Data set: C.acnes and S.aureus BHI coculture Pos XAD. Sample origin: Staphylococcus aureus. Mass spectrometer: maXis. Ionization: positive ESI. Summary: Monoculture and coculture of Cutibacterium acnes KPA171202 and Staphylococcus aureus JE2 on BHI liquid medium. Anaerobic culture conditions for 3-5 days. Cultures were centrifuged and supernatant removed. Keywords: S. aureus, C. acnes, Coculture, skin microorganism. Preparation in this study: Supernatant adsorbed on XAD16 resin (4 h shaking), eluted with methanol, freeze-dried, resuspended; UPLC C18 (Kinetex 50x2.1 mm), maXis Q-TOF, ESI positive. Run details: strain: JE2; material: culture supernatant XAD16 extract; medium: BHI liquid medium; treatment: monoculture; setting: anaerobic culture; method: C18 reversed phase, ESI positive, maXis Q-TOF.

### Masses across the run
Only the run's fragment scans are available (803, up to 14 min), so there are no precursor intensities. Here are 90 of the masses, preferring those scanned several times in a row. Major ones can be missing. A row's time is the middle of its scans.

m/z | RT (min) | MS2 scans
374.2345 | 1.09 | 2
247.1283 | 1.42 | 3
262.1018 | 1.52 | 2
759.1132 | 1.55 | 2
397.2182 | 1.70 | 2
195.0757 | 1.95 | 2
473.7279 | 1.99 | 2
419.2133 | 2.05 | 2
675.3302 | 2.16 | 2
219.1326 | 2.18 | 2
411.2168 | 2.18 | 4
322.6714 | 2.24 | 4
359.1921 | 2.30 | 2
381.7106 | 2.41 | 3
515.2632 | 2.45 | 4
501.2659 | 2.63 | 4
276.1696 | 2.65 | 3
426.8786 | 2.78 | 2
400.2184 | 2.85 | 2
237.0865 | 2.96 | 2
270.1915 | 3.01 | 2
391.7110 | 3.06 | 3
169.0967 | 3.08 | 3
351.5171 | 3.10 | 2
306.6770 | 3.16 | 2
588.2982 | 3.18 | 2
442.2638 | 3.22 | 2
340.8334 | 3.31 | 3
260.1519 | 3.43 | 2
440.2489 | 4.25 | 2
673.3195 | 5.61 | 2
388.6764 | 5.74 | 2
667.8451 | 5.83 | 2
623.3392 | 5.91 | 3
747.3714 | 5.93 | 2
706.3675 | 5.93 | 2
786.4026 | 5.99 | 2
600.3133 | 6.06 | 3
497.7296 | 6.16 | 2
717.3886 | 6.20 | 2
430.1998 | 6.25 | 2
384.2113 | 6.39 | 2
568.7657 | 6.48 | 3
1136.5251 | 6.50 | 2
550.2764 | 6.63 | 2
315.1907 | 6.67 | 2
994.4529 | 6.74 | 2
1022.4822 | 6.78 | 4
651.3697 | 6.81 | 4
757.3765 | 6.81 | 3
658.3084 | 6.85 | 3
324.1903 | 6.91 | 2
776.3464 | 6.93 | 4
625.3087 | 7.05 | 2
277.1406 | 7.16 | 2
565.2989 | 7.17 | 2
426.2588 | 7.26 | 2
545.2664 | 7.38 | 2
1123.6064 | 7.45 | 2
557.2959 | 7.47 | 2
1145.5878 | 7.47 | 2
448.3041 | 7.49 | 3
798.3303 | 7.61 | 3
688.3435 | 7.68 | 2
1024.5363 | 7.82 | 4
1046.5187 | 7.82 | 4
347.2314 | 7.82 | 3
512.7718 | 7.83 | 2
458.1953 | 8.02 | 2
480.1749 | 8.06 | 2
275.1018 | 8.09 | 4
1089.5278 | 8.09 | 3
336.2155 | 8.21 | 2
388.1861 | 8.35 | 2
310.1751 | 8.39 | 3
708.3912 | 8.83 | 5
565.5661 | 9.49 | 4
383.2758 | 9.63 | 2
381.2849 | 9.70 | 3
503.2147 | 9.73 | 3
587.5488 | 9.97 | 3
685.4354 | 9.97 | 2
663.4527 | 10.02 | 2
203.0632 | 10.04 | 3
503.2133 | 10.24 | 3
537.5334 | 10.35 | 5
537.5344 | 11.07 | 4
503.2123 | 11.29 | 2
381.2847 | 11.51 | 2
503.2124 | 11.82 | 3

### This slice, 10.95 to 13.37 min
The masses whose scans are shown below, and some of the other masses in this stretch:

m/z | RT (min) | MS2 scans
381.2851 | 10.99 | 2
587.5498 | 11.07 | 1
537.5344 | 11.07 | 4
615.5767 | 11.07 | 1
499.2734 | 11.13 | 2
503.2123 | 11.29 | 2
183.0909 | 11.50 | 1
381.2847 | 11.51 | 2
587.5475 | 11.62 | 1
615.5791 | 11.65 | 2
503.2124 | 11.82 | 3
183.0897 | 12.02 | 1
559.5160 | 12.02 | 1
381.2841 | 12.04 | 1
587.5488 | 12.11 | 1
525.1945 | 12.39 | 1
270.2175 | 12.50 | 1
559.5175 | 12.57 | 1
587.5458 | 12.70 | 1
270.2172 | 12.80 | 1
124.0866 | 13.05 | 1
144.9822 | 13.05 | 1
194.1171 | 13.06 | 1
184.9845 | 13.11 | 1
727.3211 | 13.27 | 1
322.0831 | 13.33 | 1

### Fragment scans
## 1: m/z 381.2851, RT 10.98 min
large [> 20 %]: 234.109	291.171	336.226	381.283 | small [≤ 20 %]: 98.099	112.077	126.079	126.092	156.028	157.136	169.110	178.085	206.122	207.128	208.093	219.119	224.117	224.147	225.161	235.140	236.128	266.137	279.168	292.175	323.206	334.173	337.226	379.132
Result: Likely formula C20H36N4O3 ([M+H]+, ion C20H37N4O3+).
Fragment ions:
- m/z 381.283 C20H37N4O3+ precursor
- m/z 336.226 C18H30N3O3+ loss of C2H7N
- m/z 323.206 C16H27N4O3+ loss of C4H10
- m/z 279.168 C15H23N2O3+ loss of C5H14N2
- m/z 236.128 C13H18NO3+ loss of C7H19N3
- m/z 178.085 C10H12NO2+
- m/z 126.092 C7H12NO+
Candidates for C20H36N4O3 [M+H]+, with the chance of each:
- 11% CCCCN1C(=O)C(CC(=O)NCCCN(C)C)CC(C(=O)N(C)C)=C1C
- 89% other

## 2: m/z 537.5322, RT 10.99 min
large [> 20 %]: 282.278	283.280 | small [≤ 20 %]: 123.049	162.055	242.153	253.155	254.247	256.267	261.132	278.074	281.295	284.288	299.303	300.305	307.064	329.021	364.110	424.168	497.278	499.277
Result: [M+H]+ of C34H68N2O2; a weak lead is N-[2-(hexadecanoylamino)ethyl]hexadecanamide, CCCCCCCCCCCCCCCC(=O)NCCNC(=O)CCCCCCCCCCCCCCC or something close to it. Class: Fatty Acyls. A better scan would help confirm this.
Fragment ions:
- m/z 299.303 C18H39N2O+
- m/z 282.278 C18H36NO+
- m/z 281.295 C18H37N2+
- m/z 254.247 C16H32NO+

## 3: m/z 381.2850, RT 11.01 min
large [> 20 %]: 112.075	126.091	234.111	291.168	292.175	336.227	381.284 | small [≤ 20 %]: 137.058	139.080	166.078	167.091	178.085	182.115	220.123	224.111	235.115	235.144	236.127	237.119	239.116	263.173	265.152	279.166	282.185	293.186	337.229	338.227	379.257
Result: Likely formula C20H36N4O3 ([M+H]+, ion C20H37N4O3+).

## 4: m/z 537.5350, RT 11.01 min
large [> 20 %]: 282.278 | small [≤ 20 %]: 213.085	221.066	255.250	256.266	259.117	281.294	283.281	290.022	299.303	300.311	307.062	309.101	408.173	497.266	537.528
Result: [M+H]+ of C34H68N2O2; a weak lead is N-[2-(hexadecanoylamino)ethyl]hexadecanamide, CCCCCCCCCCCCCCCC(=O)NCCNC(=O)CCCCCCCCCCCCCCC or something close to it. Class: Fatty Acyls.
Fragment ions:
- m/z 537.528 C34H69N2O2+ precursor
- m/z 299.303 C18H39N2O+
- m/z 282.278 C18H36NO+
- m/z 281.294 C18H37N2+
Candidates for C34H68N2O2 [M+H]+, with the chance of each:
- 40% N-[2-(hexadecanoylamino)ethyl]hexadecanamide, CCCCCCCCCCCCCCCC(=O)NCCNC(=O)CCCCCCCCCCCCCCC
- 60% other

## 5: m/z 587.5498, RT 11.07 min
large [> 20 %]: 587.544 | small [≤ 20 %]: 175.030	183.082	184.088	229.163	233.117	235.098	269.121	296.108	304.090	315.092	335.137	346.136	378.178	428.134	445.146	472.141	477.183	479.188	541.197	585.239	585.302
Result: Tentative composition C36H72N2NaO2+. This ion alone may not settle the call.

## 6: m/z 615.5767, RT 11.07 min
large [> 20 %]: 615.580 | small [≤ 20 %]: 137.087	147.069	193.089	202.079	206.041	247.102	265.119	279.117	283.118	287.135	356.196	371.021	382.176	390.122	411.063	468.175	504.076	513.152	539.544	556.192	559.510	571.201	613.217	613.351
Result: Tentative composition C38H76N2NaO2+. This ion alone may not settle the call.

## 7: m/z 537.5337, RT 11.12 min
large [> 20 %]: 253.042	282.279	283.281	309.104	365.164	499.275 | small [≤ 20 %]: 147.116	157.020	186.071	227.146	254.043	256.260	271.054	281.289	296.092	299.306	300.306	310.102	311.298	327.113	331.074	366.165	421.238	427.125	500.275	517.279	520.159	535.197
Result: [M+H]+ of C34H68N2O2; probably N-[2-(hexadecanoylamino)ethyl]hexadecanamide, CCCCCCCCCCCCCCCC(=O)NCCNC(=O)CCCCCCCCCCCCCCC or a near isomer. Much of the strong signal is not assigned to this ion.

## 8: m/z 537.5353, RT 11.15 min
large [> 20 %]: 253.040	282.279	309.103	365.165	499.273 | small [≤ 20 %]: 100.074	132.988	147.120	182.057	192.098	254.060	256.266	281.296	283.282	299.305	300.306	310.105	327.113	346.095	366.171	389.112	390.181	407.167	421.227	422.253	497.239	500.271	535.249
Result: [M+H]+ of C34H68N2O2; probably N-[2-(hexadecanoylamino)ethyl]hexadecanamide, CCCCCCCCCCCCCCCC(=O)NCCNC(=O)CCCCCCCCCCCCCCC or a near isomer.

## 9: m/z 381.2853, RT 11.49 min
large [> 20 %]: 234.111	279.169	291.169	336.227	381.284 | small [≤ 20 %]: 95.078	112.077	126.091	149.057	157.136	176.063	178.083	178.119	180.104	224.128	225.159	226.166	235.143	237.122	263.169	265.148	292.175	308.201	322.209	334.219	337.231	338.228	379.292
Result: Likely formula C20H36N4O3 ([M+H]+, ion C20H37N4O3+).

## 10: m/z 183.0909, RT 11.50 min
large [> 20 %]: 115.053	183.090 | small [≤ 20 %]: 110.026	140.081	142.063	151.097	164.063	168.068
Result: Tentatively Harman, Cc1nccc2c1[nH]c1ccccc12 (C12H10N2, [M+H]+). A better scan would help confirm this.
Fragment ions:
- m/z 183.090 C12H11N2+ precursor
- m/z 168.068 C11H8N2+•
- m/z 115.053 C9H7+ loss of C3H4N2
Candidates for C12H10N2 [M+H]+, with the chance of each:
- 59% Harman, Cc1nccc2c1[nH]c1ccccc12
- 5% Marinoquinoline A, Cc1nc2ccccc2c2cc[nH]c12
- 36% other

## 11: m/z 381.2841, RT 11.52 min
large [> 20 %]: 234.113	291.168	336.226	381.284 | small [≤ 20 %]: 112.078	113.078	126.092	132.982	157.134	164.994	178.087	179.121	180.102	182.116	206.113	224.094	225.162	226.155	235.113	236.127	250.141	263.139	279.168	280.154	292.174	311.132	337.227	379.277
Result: Likely formula C20H36N4O3 ([M+H]+, ion C20H37N4O3+).
Fragment ions:
- m/z 336.226 C18H30N3O3+ loss of C2H7N
- m/z 279.168 C15H23N2O3+ loss of C5H14N2
- m/z 236.127 C13H18NO3+ loss of C7H19N3
- m/z 226.155 C11H20N3O2+ loss of C9H17NO
- m/z 225.162 C17H21+
- m/z 182.116 C10H16NO2+ loss of C10H21N3O
- m/z 180.102 C10H14NO2+
- m/z 178.087 C10H12NO2+
- m/z 126.092 C7H12NO+
Candidates for C20H36N4O3 [M+H]+, with the chance of each:
- 11% CCCCN1C(=O)C(CC(=O)NCCCN(C)C)CC(C(=O)N(C)C)=C1C
- 89% other

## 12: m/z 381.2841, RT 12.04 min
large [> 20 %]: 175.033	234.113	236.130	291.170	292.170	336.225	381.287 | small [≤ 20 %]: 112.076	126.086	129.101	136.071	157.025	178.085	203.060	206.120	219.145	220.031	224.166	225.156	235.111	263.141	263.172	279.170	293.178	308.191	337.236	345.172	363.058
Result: Likely formula C20H36N4O3 ([M+H]+, ion C20H37N4O3+).

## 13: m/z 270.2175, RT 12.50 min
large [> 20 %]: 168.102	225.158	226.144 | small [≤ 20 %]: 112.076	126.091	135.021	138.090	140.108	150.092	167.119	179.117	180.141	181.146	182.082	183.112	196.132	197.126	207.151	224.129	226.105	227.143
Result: Tentative composition C14H28N3O2+.
Fragment ions:
- m/z 225.158 C12H21N2O2+ loss of C2H7N
- m/z 196.132 C11H18NO2+ loss of C3H10N2
- m/z 183.112 C9H15N2O2+ loss of C5H13N
- m/z 168.102 C9H14NO2+ loss of C5H14N2
- m/z 138.090 C8H12NO+ loss of C6H16N2O
- m/z 126.091 C7H12NO+ loss of C7H16N2O
- m/z 112.076 C6H10NO+ loss of C8H18N2O

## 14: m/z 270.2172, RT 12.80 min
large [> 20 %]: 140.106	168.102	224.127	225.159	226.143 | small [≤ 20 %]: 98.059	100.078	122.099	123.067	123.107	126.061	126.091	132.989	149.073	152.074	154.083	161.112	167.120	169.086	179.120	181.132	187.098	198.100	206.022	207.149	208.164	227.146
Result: Tentative composition C14H28N3O2+. The call may need more than this one scan.
Fragment ions:
- m/z 225.159 C12H21N2O2+ loss of C2H7N
- m/z 207.149 C12H19N2O+
- m/z 168.102 C9H14NO2+ loss of C5H14N2
- m/z 140.106 C8H14NO+ loss of C6H14N2O
- m/z 126.091 C7H12NO+ loss of C7H16N2O
- m/z 98.059 C5H8NO+ loss of C9H20N2O

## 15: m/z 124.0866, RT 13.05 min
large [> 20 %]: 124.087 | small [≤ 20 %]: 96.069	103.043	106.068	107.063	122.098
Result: Likely formula C6H9N3 ([M+H]+, ion C6H10N3+).

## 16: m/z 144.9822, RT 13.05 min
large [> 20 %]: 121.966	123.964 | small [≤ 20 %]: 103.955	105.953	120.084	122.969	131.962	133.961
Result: Likely inorganic or metal-containing ion.

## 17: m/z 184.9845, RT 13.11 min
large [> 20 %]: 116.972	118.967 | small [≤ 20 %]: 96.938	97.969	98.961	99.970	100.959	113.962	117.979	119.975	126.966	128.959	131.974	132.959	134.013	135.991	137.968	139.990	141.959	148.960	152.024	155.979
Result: Likely inorganic or metal-containing ion.

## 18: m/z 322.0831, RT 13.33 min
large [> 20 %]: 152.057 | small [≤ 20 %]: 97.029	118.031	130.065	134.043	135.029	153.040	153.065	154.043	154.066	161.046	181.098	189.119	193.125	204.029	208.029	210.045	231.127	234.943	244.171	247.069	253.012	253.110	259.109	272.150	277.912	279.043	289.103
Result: Tentative composition C12H17N3NaO4S+. A better scan would help confirm this.
Fragment ions:
- m/z 153.065 C7H9N2O2+ loss of C5H8NNaO2S
- m/z 152.057 C7H8N2O2+•

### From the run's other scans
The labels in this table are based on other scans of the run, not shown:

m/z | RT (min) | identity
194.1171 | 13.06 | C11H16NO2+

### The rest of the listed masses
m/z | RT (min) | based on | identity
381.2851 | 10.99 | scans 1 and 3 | probably C20H36N4O3 [M+H]+
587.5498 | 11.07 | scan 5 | tentatively C36H72N2NaO2+
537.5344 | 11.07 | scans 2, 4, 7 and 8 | likely N-[2-(hexadecanoylamino)ethyl]hexadecanamide or an isomer, C34H68N2O2 [M+H]+ (the spectrum may be mixed), usually a lab contaminant
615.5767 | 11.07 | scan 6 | tentatively C38H76N2NaO2+
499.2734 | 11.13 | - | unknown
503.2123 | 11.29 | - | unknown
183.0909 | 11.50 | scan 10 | tentatively Harman, C12H10N2 [M+H]+
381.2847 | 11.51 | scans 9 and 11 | probably C20H36N4O3 [M+H]+
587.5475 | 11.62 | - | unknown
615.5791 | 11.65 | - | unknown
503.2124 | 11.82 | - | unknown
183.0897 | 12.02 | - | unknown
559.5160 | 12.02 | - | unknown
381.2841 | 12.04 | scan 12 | probably C20H36N4O3 [M+H]+
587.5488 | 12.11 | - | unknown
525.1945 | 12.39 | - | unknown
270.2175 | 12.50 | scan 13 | tentatively C14H28N3O2+
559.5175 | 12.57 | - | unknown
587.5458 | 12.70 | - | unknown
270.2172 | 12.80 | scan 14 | tentatively C14H28N3O2+
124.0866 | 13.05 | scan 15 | probably C6H9N3 [M+H]+
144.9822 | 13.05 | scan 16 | probably an inorganic or metal-containing ion
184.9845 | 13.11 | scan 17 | probably an inorganic or metal-containing ion
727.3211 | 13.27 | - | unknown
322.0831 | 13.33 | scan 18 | tentatively C12H17N3NaO4S+